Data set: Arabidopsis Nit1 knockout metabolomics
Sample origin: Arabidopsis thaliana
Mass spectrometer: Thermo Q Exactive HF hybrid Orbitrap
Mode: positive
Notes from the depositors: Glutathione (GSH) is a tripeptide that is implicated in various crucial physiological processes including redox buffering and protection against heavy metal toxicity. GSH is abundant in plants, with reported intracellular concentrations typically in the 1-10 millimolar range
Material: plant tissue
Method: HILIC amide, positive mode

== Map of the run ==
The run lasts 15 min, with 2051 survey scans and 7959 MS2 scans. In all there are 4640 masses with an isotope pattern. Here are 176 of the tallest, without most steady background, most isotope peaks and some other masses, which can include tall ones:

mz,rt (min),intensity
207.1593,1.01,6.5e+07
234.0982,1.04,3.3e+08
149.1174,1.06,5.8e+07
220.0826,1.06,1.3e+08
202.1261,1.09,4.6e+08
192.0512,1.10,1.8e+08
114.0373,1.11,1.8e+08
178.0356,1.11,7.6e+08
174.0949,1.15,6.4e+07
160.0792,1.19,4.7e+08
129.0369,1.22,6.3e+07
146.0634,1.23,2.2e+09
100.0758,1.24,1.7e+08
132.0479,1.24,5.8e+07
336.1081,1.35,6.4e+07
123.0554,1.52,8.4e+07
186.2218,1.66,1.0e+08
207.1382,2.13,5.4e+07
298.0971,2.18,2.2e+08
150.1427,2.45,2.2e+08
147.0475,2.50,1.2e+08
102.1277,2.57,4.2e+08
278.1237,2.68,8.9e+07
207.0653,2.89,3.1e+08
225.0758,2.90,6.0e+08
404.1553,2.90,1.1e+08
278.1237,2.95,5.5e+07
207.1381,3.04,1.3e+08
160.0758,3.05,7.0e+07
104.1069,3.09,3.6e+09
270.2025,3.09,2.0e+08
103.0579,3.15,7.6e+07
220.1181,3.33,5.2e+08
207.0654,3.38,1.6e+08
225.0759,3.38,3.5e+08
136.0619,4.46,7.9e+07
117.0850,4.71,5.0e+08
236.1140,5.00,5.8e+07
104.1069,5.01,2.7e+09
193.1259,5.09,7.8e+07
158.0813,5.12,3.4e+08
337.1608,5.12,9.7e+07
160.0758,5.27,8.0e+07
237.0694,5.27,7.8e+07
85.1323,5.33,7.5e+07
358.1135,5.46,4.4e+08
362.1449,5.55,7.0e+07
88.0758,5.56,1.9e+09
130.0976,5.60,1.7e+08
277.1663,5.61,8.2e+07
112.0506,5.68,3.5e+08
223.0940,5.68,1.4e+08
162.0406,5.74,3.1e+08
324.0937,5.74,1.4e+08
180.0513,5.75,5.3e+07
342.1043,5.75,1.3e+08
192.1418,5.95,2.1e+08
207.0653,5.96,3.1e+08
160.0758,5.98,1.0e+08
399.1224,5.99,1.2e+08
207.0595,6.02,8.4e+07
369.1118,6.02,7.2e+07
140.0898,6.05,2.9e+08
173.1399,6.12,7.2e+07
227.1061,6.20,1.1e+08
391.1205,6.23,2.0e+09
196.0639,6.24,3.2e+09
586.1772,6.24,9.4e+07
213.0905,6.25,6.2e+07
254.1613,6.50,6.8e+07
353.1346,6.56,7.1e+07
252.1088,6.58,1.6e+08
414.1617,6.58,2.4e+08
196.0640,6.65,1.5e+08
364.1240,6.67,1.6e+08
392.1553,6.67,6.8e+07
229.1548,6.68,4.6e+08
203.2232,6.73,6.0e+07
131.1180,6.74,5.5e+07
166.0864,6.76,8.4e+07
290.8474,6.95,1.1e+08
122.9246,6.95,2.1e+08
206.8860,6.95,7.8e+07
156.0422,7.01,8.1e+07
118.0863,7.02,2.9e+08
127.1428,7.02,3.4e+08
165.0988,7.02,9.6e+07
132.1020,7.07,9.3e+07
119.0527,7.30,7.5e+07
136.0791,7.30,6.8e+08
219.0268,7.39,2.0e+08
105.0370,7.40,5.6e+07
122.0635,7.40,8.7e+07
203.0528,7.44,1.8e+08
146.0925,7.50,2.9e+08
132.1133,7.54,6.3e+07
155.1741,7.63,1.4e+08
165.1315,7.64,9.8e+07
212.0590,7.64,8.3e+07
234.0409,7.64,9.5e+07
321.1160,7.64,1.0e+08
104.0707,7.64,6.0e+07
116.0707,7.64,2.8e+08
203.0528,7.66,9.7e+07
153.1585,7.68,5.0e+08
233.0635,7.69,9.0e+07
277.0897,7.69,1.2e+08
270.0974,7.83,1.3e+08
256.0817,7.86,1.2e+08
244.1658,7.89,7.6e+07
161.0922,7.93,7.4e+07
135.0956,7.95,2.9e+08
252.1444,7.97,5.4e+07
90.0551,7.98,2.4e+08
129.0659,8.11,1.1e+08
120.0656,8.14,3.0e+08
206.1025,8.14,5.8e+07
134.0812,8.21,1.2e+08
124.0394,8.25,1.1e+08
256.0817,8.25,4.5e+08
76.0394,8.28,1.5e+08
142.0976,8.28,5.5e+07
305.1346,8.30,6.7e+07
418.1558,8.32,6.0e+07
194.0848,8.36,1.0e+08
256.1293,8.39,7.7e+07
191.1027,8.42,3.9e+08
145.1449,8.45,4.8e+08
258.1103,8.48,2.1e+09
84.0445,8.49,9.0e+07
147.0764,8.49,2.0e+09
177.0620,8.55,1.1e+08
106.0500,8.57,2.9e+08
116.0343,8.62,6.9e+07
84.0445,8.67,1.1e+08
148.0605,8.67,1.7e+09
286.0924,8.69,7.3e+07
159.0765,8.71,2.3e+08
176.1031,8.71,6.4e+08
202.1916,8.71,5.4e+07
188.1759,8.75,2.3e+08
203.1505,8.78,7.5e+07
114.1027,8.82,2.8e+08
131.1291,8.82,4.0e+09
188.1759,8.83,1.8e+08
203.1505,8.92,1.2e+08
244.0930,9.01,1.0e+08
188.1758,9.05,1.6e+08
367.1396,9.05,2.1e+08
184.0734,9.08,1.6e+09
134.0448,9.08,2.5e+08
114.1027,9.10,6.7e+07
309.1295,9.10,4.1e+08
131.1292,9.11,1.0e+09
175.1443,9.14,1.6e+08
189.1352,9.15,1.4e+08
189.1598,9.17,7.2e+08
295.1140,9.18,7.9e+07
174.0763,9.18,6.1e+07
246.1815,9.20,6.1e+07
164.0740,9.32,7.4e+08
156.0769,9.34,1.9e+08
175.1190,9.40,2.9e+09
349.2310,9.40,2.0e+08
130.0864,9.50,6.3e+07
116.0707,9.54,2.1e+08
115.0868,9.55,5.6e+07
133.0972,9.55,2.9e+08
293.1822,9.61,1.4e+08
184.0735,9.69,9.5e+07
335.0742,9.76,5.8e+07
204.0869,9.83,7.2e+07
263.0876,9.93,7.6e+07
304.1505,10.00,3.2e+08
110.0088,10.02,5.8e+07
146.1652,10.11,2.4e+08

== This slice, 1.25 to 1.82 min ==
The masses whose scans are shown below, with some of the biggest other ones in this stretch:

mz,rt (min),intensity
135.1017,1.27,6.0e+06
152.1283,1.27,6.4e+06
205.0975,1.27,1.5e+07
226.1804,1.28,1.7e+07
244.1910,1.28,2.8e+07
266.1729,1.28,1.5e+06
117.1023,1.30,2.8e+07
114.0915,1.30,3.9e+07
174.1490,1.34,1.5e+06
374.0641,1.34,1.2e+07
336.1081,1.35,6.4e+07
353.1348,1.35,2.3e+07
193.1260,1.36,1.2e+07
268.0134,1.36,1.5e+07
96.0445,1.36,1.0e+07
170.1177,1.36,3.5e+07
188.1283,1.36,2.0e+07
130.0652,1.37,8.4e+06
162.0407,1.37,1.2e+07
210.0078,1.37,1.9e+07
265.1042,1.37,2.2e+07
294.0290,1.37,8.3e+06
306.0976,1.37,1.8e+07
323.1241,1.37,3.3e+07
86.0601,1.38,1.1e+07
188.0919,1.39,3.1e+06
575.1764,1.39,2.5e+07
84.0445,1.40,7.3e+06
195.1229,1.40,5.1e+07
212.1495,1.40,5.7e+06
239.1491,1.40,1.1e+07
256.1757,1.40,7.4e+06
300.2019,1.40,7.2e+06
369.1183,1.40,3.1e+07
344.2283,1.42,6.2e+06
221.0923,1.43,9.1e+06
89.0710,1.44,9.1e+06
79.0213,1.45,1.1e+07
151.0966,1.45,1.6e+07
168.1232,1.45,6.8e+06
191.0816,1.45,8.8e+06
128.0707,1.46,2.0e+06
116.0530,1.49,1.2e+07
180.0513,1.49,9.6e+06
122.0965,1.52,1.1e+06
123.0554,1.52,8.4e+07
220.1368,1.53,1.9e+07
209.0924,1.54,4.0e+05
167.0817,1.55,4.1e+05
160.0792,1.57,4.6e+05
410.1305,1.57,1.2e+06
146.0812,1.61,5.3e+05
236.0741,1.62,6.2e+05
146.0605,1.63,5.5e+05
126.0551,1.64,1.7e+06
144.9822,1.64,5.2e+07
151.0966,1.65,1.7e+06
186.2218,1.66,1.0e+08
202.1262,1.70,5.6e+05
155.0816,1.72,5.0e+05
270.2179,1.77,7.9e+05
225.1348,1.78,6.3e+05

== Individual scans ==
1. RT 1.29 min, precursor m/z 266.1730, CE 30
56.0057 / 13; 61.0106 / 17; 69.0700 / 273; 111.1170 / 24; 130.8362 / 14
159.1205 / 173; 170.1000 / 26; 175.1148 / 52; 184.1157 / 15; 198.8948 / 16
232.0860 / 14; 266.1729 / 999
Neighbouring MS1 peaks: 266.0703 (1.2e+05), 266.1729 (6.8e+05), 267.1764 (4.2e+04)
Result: Composition C13H25NNaO3+; not identified further. This ion alone may not settle the call.
Peaks:
  m/z 69.0700 C5H9+
  m/z 111.1170 C8H15+
  m/z 266.1729 C13H25NNaO3+ precursor

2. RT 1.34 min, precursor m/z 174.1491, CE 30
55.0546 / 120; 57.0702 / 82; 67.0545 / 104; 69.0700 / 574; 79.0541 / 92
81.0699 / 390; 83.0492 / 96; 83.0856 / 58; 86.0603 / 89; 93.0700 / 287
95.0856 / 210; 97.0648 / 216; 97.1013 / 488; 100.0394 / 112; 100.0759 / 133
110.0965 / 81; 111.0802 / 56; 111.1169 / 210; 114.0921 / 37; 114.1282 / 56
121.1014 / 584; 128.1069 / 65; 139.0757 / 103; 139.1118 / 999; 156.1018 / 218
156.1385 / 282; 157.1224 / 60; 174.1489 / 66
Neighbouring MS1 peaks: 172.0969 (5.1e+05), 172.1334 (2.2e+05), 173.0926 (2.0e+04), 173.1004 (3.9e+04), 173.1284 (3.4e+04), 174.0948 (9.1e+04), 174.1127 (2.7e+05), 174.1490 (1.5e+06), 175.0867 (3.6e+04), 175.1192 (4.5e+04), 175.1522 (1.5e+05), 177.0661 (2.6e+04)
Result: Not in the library, but it fragments like Allyl hexanoate (C=CCOC(=O)CCCCC) offset by +17.0265 = +H3N. Ion formula C9H20NO2+. Likely change: ammonia added, most simply the ammonium adduct of the same compound. The link is tentative.
Peaks:
  m/z 55.0546 C4H7+
  m/z 57.0702 C4H9+
  m/z 67.0545 C5H7+
  m/z 69.0700 C5H9+
  m/z 79.0541 C6H7+
  m/z 81.0699 C6H9+
  m/z 83.0492 C5H7O+
  m/z 83.0856 C6H11+ (C3H9NO2 lost)
  m/z 86.0603 C4H8NO+ (C5H12O lost)
  m/z 93.0700 C7H9+
  m/z 95.0856 C7H11+
  m/z 97.0648 C6H9O+
  m/z 97.1013 C7H13+ (C2H7NO2 lost)
  m/z 100.0759 C5H10NO+ (C4H10O lost)
  m/z 110.0965 C7H12N+
  m/z 111.0802 C7H11O+
  m/z 111.1169 C8H15+ (CH5NO2 lost)
  m/z 114.0921 C6H12NO+ (C3H8O lost)
  m/z 114.1282 C7H16N+ (C2H4O2 lost)
  m/z 121.1014 C9H13+ (2 H2O + NH3 lost)
  m/z 128.1069 C7H14NO+ (C2H6O lost)
  m/z 139.1118 C9H15O+ (H2O + NH3 lost)
  m/z 156.1385 C9H18NO+ (H2O lost)
  m/z 157.1224 C9H17O2+ (NH3 lost)
  m/z 174.1489 C9H20NO2+ precursor

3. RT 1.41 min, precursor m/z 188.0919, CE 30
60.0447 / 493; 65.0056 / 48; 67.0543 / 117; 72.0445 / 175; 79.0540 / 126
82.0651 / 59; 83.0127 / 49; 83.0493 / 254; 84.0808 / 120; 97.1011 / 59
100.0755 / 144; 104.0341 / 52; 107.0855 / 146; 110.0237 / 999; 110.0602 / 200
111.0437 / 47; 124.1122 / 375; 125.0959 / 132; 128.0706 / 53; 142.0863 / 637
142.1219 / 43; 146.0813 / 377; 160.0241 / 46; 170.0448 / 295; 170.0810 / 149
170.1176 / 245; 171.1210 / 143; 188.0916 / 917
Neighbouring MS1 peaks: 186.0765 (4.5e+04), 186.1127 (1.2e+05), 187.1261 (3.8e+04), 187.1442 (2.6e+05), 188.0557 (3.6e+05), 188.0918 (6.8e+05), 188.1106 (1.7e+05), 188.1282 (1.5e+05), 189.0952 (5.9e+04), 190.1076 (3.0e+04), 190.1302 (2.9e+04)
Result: Composition C8H14NO4+; not identified further.
Peaks:
  m/z 60.0447 C2H6NO+
  m/z 67.0543 C5H7+
  m/z 72.0445 C3H6NO+
  m/z 79.0540 C6H7+
  m/z 82.0651 C5H8N+
  m/z 83.0127 C4H3O2+
  m/z 83.0493 C5H7O+
  m/z 84.0808 C5H10N+
  m/z 97.1011 C7H13+ (CHNO4 lost)
  m/z 100.0755 C5H10NO+ (C3H4O3 lost)
  m/z 104.0341 C3H6NO3+ (C5H8O lost)
  m/z 110.0237 C5H4NO2+
  m/z 110.0602 C6H8NO+ (C2H6O3 lost)
  m/z 111.0437 C6H7O2+ (C2H7NO2 lost)
  m/z 128.0706 C6H10NO2+ (C2H4O2 lost)
  m/z 142.0863 C7H12NO2+ (CH2O2 lost)
  m/z 146.0813 C6H12NO3+ (C2H2O lost)
  m/z 170.0810 C8H12NO3+ (H2O lost)
  m/z 188.0916 C8H14NO4+ precursor

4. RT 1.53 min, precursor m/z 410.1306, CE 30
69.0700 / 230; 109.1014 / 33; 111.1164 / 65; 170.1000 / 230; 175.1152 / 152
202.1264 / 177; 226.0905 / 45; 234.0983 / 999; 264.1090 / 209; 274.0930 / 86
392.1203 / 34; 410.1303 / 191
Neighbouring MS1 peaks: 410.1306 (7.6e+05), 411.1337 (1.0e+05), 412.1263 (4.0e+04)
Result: Mass differences fit C6H8O6 to 234.0983. Fragments with one fitting formula: 69.0700 C5H9+. Candidate ion formulas, none certain: C16H28NO7S2+, score 0.35.

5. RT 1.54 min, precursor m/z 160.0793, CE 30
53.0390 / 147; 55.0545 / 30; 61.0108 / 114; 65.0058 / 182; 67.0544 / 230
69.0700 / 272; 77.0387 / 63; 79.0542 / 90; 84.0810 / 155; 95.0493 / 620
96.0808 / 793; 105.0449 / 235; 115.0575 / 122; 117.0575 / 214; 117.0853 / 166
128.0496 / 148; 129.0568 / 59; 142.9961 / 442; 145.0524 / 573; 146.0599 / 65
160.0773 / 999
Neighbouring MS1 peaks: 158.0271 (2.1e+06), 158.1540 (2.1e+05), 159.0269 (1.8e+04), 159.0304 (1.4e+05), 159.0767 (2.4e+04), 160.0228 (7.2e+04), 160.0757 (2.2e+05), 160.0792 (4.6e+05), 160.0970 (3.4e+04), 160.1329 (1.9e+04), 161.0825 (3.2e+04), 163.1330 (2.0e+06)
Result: Mass differences fit CH3NO to 115.0575. Fragments with one fitting formula: 96.0808 C6H10N+, 84.0810 C5H10N+, 69.0700 C5H9+, 67.0544 C5H7+, 53.0390 C4H5+. Commonly read as 84.0810 (lysine or pipecolate immonium), though other structures fit.

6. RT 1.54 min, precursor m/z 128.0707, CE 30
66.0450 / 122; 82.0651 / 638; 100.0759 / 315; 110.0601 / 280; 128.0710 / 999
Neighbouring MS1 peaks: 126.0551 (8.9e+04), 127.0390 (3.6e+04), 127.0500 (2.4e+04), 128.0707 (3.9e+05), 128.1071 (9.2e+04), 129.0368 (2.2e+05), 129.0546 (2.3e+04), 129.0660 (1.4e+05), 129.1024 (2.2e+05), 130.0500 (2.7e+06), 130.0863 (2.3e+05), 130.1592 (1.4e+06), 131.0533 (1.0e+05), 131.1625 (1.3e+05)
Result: Ion C6H10NO2+, likely [M+H]+ of C6H9NO2; structure open.
Peaks:
  m/z 82.0651 C5H8N+ (CH2O2 lost)
  m/z 100.0759 C5H10NO+ (CO lost)
  m/z 110.0601 C6H8NO+ (H2O lost)
  m/z 128.0710 C6H10NO2+ precursor

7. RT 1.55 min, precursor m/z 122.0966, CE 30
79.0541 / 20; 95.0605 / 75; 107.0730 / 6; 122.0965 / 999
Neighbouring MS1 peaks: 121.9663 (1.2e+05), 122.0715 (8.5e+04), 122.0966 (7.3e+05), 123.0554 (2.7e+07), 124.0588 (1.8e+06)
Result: Composition C8H12N+; not identified further. A better scan would help confirm this.

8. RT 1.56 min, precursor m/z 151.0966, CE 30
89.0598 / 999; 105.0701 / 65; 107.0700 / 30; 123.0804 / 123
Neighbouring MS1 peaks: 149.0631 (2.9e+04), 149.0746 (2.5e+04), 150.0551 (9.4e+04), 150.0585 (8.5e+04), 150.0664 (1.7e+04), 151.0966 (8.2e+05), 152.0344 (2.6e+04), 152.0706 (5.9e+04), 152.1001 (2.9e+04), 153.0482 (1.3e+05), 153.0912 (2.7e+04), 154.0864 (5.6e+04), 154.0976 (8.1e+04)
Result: Tentatively Triethylene glycol, OCCOCCOCCO or a related isomer (C6H14O4, [M+H]+).
Peaks:
  m/z 89.0598 C4H9O2+ (C2H6O2 lost)
Structure candidates for C6H14O4 [M+H]+, most likely first:
  Triethylene glycol, OCCOCCOCCO, p=48%
  other, p=52%

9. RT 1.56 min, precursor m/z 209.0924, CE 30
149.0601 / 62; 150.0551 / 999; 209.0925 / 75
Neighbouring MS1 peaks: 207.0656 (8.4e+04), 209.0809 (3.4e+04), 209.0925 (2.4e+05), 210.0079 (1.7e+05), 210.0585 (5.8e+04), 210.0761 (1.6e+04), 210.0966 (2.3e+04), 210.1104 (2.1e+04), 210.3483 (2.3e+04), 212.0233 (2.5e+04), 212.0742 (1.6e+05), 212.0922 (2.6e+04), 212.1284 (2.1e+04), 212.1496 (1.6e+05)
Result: Tentative composition C10H13N2O3+.
Peaks:
  m/z 149.0601 C9H9O2+ (CH4N2O lost)
  m/z 150.0551 C8H8NO2+ (C2H5NO lost)
  m/z 209.0925 C10H13N2O3+ precursor

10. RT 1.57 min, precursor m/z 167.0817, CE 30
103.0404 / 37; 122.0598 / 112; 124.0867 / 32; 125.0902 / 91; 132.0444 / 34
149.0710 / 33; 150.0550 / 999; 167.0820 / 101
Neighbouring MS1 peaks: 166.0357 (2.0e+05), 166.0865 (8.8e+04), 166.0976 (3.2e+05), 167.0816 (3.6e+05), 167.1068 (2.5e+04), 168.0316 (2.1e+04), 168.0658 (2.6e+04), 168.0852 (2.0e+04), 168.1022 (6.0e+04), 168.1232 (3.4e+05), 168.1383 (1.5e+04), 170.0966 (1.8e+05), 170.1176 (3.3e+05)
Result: Ion C8H11N2O2+, likely [M+H]+ of C8H10N2O2; structure open.
Peaks:
  m/z 122.0598 C7H8NO+ (CH3NO lost)
  m/z 150.0550 C8H8NO2+ (NH3 lost)
  m/z 167.0820 C8H11N2O2+ precursor

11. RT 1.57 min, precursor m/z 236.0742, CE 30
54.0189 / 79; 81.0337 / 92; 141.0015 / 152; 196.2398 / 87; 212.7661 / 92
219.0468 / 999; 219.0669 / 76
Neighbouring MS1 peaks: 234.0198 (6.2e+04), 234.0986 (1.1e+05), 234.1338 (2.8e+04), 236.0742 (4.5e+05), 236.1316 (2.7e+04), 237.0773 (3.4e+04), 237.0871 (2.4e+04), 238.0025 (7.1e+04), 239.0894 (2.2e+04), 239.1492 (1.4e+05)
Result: Composition C12H14NO2S+; not identified further. A better scan would help confirm this.
Peaks:
  m/z 81.0337 C5H5O+
  m/z 141.0015 C6H5O2S+ (C6H9N lost)
  m/z 219.0468 C12H11O2S+ (NH3 lost)

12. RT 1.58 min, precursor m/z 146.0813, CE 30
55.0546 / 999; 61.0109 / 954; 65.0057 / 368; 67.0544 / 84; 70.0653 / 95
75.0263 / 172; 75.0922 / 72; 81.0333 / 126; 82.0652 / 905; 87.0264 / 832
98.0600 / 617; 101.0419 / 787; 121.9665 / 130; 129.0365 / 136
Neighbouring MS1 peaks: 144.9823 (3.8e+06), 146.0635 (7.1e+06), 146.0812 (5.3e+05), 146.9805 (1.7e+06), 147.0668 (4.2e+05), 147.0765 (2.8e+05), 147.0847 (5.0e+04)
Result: Tentatively N-Isobutyrylglycine, CC(C)C(=O)NCC(=O)O or a related isomer (C6H11NO3, [M+H]+). The spectrum may be mixed.

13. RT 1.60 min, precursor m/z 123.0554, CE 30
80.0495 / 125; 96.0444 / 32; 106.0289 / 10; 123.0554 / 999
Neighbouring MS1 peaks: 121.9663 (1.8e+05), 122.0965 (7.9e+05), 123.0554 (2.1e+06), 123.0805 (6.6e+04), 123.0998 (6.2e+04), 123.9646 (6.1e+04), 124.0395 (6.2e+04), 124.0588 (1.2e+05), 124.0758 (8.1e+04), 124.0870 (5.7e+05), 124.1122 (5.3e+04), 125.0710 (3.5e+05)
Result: [M+H]+ of C6H6N2O; probably Nicotinamide, NC(=O)c1cccnc1 or a near isomer. Likely class: Pyridines and derivatives.
Peaks:
  m/z 80.0495 C5H6N+ (HNCO lost)
  m/z 96.0444 C5H6NO+ (HCN lost)
  m/z 106.0289 C6H4NO+ (NH3 lost)
  m/z 123.0554 C6H7N2O+ precursor
Structure candidates for C6H6N2O [M+H]+, most likely first:
  Nicotinamide, NC(=O)c1cccnc1, p=44%
  other, p=56%

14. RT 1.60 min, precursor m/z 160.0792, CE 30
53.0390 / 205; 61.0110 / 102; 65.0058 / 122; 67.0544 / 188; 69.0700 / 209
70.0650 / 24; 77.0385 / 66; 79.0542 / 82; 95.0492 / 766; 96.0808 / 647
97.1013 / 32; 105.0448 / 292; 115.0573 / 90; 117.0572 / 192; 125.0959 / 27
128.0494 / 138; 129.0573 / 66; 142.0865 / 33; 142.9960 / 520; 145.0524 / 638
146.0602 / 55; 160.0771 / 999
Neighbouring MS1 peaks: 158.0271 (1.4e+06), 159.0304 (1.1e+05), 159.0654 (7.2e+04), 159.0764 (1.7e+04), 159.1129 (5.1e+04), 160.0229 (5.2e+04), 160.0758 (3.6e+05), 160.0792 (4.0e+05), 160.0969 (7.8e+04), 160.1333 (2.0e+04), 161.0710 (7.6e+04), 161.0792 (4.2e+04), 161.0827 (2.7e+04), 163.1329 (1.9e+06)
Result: Fragments with one fitting formula: 96.0808 C6H10N+, 69.0700 C5H9+, 67.0544 C5H7+, 53.0390 C4H5+. The spectrum may be mixed.

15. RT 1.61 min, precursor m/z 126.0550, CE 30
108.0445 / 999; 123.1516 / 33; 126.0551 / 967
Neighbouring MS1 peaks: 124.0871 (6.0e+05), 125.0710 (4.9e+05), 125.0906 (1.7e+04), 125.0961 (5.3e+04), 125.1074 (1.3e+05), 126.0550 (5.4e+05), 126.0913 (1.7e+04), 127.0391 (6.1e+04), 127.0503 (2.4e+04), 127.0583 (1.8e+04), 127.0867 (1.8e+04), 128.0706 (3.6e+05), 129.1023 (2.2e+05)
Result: Composition C6H8NO2+; not identified further. A better scan would help confirm this.
Peaks:
  m/z 108.0445 C6H6NO+ (H2O lost)
  m/z 126.0551 C6H8NO2+ precursor

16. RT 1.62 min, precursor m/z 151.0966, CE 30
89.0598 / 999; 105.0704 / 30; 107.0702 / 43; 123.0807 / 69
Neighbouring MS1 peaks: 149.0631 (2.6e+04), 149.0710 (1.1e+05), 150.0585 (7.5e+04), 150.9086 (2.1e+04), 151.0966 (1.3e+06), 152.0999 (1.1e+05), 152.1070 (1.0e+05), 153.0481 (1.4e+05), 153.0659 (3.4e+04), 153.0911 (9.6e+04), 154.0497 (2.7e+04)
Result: [M+H]+ of C6H14O4, probably Triethylene glycol, OCCOCCOCCO.
Peaks:
  m/z 89.0598 C4H9O2+ (C2H6O2 lost)
  m/z 107.0702 C4H11O3+ (C2H4O lost)
Structure candidates for C6H14O4 [M+H]+, most likely first:
  Triethylene glycol, OCCOCCOCCO, p=73%
  other, p=27%

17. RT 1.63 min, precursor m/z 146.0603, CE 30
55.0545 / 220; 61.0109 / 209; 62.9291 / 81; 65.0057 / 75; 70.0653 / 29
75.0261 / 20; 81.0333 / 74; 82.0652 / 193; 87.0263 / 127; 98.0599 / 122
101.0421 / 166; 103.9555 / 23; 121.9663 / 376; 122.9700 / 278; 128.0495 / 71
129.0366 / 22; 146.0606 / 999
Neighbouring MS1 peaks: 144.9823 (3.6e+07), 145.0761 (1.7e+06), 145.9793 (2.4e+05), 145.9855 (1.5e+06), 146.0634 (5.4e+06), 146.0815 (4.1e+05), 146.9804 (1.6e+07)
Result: Composition C9H8NO+; not identified further. A better scan would help confirm this. The spectrum may be mixed.

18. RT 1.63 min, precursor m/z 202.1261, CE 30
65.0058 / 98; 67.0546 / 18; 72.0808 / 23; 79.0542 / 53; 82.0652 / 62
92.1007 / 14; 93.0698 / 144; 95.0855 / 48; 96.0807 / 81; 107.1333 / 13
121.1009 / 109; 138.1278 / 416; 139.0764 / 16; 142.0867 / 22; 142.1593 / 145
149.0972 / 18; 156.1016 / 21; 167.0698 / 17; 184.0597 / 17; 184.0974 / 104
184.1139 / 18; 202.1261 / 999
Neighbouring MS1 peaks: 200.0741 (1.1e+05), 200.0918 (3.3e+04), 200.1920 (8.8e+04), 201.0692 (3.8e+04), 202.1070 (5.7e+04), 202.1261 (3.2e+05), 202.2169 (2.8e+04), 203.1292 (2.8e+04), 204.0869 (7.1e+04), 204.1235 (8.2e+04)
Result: [M+H]+ of C10H19NOS; best candidate, uncertain: 9-methanesulfinylnonanenitrile, C[S+]([O-])CCCCCCCCC#N. Likely class: Sulfoxides.
Peaks:
  m/z 65.0058 CH5OS+
  m/z 67.0546 C5H7+
  m/z 72.0808 C4H10N+
  m/z 79.0542 C6H7+
  m/z 82.0652 C5H8N+
  m/z 93.0698 C7H9+
  m/z 95.0855 C7H11+
  m/z 96.0807 C6H10N+
  m/z 121.1009 C9H13+
  m/z 138.1278 C9H16N+ (CH4OS lost)
  m/z 142.1593 C9H20N+ (COS lost)
  m/z 202.1261 C10H20NOS+ precursor
Structure candidates for C10H19NOS [M+H]+, most likely first:
  9-methanesulfinylnonanenitrile, C[S+]([O-])CCCCCCCCC#N, p=57%
  other, p=43%

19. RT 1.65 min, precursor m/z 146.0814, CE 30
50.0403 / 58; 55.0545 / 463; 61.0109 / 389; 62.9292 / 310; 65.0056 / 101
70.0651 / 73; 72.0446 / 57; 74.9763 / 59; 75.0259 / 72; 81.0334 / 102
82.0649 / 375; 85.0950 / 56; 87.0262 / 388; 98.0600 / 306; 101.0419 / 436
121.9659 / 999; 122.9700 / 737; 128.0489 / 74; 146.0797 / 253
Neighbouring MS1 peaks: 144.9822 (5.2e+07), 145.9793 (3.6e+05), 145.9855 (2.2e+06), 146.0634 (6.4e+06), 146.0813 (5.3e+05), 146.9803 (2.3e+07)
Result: Tentative composition C6H12NO3+. Some main peaks are unassigned, so the spectrum may be mixed. The spectrum may be mixed.

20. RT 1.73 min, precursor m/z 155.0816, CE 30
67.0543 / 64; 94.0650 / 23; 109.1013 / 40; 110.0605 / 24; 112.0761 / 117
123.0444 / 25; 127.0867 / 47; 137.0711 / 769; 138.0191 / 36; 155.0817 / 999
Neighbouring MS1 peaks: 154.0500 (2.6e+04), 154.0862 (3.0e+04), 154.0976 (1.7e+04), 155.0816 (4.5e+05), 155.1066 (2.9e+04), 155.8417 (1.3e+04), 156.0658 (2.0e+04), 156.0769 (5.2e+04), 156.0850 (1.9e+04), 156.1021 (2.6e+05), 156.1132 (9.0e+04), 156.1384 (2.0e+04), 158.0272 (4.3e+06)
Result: Ion C7H11N2O2+, likely [M+H]+ of C7H10N2O2; structure open.
Peaks:
  m/z 67.0543 C5H7+ (C2H4N2O2 lost)
  m/z 112.0761 C6H10NO+ (HNCO lost)
  m/z 127.0867 C6H11N2O+ (CO lost)
  m/z 137.0711 C7H9N2O+ (H2O lost)
  m/z 155.0817 C7H11N2O2+ precursor

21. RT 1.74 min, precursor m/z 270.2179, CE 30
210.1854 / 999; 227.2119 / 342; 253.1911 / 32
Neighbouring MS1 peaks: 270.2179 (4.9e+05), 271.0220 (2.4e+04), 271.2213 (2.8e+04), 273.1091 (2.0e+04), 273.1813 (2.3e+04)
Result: Ion C14H28N3O2+, likely [M+H]+ of C14H27N3O2; structure open.
Peaks:
  m/z 210.1854 C13H24NO+ (CH4N2O lost)
  m/z 227.2119 C13H27N2O+ (HNCO lost)

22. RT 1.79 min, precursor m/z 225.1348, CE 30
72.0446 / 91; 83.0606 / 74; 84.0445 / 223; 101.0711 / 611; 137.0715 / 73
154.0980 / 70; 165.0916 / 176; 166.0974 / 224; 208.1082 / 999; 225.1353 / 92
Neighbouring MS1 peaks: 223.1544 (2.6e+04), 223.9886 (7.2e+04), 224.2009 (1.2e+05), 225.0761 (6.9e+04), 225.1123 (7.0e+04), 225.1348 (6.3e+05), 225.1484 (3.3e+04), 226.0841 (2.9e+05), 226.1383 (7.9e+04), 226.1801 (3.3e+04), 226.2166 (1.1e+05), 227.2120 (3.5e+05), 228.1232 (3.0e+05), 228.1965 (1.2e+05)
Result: Ion C10H17N4O2+, likely [M+H]+ of C10H16N4O2; structure open.
Peaks:
  m/z 72.0446 C3H6NO+
  m/z 83.0606 C4H7N2+
  m/z 84.0445 C4H6NO+
  m/z 101.0711 C4H9N2O+
  m/z 137.0715 C7H9N2O+ (C3H8N2O lost)
  m/z 154.0980 C7H12N3O+ (C3H5NO lost)
  m/z 166.0974 C8H12N3O+ (C2H5NO lost)
  m/z 208.1082 C10H14N3O2+ (NH3 lost)
  m/z 225.1353 C10H17N4O2+ precursor

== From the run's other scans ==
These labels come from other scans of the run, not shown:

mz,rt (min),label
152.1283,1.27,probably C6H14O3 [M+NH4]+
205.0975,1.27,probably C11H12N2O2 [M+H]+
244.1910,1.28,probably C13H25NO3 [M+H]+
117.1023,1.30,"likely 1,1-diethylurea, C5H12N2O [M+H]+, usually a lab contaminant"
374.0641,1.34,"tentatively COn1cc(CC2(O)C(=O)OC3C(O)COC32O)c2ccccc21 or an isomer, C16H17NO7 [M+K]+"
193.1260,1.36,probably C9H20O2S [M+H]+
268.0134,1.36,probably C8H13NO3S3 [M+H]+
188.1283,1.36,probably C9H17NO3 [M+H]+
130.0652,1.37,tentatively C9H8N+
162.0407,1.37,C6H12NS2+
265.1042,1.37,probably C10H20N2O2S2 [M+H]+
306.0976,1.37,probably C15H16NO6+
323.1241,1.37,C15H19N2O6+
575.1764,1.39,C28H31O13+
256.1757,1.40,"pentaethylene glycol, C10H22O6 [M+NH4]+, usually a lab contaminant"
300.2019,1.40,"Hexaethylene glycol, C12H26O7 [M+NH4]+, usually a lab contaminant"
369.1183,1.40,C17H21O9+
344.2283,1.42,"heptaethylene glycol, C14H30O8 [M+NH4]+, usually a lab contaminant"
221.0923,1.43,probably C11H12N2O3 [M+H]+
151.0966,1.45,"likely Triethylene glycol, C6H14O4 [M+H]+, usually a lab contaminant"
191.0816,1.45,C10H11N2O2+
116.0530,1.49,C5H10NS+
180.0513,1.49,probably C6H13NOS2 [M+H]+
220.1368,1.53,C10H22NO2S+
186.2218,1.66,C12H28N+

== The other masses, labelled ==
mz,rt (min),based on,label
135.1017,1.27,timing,probably [M+H]+ of the molecule that gives 152.1283 (C6H14O3)
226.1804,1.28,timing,probably [M+H-H2O]+ of the molecule that gives 244.1910 (C13H25NO3)
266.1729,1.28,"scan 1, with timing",probably [M+Na]+ of the molecule that gives 244.1910 (C13H25NO3)
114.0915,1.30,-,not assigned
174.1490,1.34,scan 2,C9H20NO2+
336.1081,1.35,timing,probably [M+H]+ of the molecule that gives 374.0641 (tentatively COn1cc(CC2(O)C(=O)OC3C(O)COC32O)c2ccccc21 or an isomer)
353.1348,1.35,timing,probably [M+NH4]+ of the molecule that gives 374.0641 (tentatively COn1cc(CC2(O)C(=O)OC3C(O)COC32O)c2ccccc21 or an isomer)
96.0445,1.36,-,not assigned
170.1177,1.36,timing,probably [M+H-H2O]+ of the molecule that gives 188.1283 (C9H17NO3)
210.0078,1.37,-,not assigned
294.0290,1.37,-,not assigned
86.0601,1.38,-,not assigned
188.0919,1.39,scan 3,C8H14NO4+
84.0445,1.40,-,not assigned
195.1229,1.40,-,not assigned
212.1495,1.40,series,"likely a PEG-type polymer or detergent, in a series with steps of C2H4O"
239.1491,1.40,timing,"probably [M+H]+ of the molecule that gives 256.1757 (pentaethylene glycol), usually a lab contaminant"
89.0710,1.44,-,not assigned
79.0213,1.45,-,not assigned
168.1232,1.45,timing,"probably [M+NH4]+ of the molecule that gives 151.0966 (likely Triethylene glycol), usually a lab contaminant"
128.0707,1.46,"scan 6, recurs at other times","probably C6H9NO2 [M+H]+ (perhaps background, or a peak's tail)"
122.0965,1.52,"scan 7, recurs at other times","probably C8H12N+ (perhaps background, or a peak's tail)"
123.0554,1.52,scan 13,"likely Nicotinamide or an isomer, C6H6N2O [M+H]+"
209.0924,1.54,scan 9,tentatively C10H13N2O3+
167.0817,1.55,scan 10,probably C8H10N2O2 [M+H]+
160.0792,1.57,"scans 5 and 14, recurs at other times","not assigned (perhaps background, or a peak's tail)"
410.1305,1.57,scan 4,not assigned
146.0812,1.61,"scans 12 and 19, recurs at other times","tentatively N-Isobutyrylglycine or an isomer, C6H11NO3 [M+H]+ (the spectrum may be mixed) (perhaps background, or a peak's tail)"
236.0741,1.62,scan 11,probably C12H14NO2S+
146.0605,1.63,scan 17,probably C9H8NO+ (the spectrum may be mixed)
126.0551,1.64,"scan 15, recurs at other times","probably C6H8NO2+ (perhaps background, or a peak's tail)"
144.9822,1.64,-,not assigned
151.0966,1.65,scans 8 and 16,"likely Triethylene glycol, C6H14O4 [M+H]+, usually a lab contaminant"
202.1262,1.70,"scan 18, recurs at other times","tentatively 9-methanesulfinylnonanenitrile, C10H19NOS [M+H]+ (perhaps background, or a peak's tail)"
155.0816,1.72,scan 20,probably C7H10N2O2 [M+H]+
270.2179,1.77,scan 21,probably C14H27N3O2 [M+H]+
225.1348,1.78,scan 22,probably C10H16N4O2 [M+H]+

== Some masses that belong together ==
- At 1.27 min, 2 masses probably come from one molecule, C6H14O3: 152.1283 [M+NH4]+ and 135.1017 [M+H]+.
- At 1.28 min, 3 masses probably come from one molecule, C13H25NO3: 244.1910 [M+H]+, 266.1729 [M+Na]+ and 226.1804 [M+H-H2O]+.
- At 1.34 min, 3 masses probably come from one molecule, tentatively COn1cc(CC2(O)C(=O)OC3C(O)COC32O)c2ccccc21 or an isomer (C16H17NO7): 374.0641 [M+K]+, 336.1081 [M+H]+ and 353.1348 [M+NH4]+.
- At 1.36 min, 2 masses probably come from one molecule, C9H17NO3: 188.1283 [M+H]+ and 170.1177 [M+H-H2O]+.
- At 1.40 min, 2 masses probably come from one molecule, pentaethylene glycol (C10H22O6), usually a lab contaminant: 256.1757 [M+NH4]+ and 239.1491 [M+H]+.
- At 1.45 min, 2 masses probably come from one molecule, likely Triethylene glycol (C6H14O4), usually a lab contaminant: 151.0966 [M+H]+ and 168.1232 [M+NH4]+.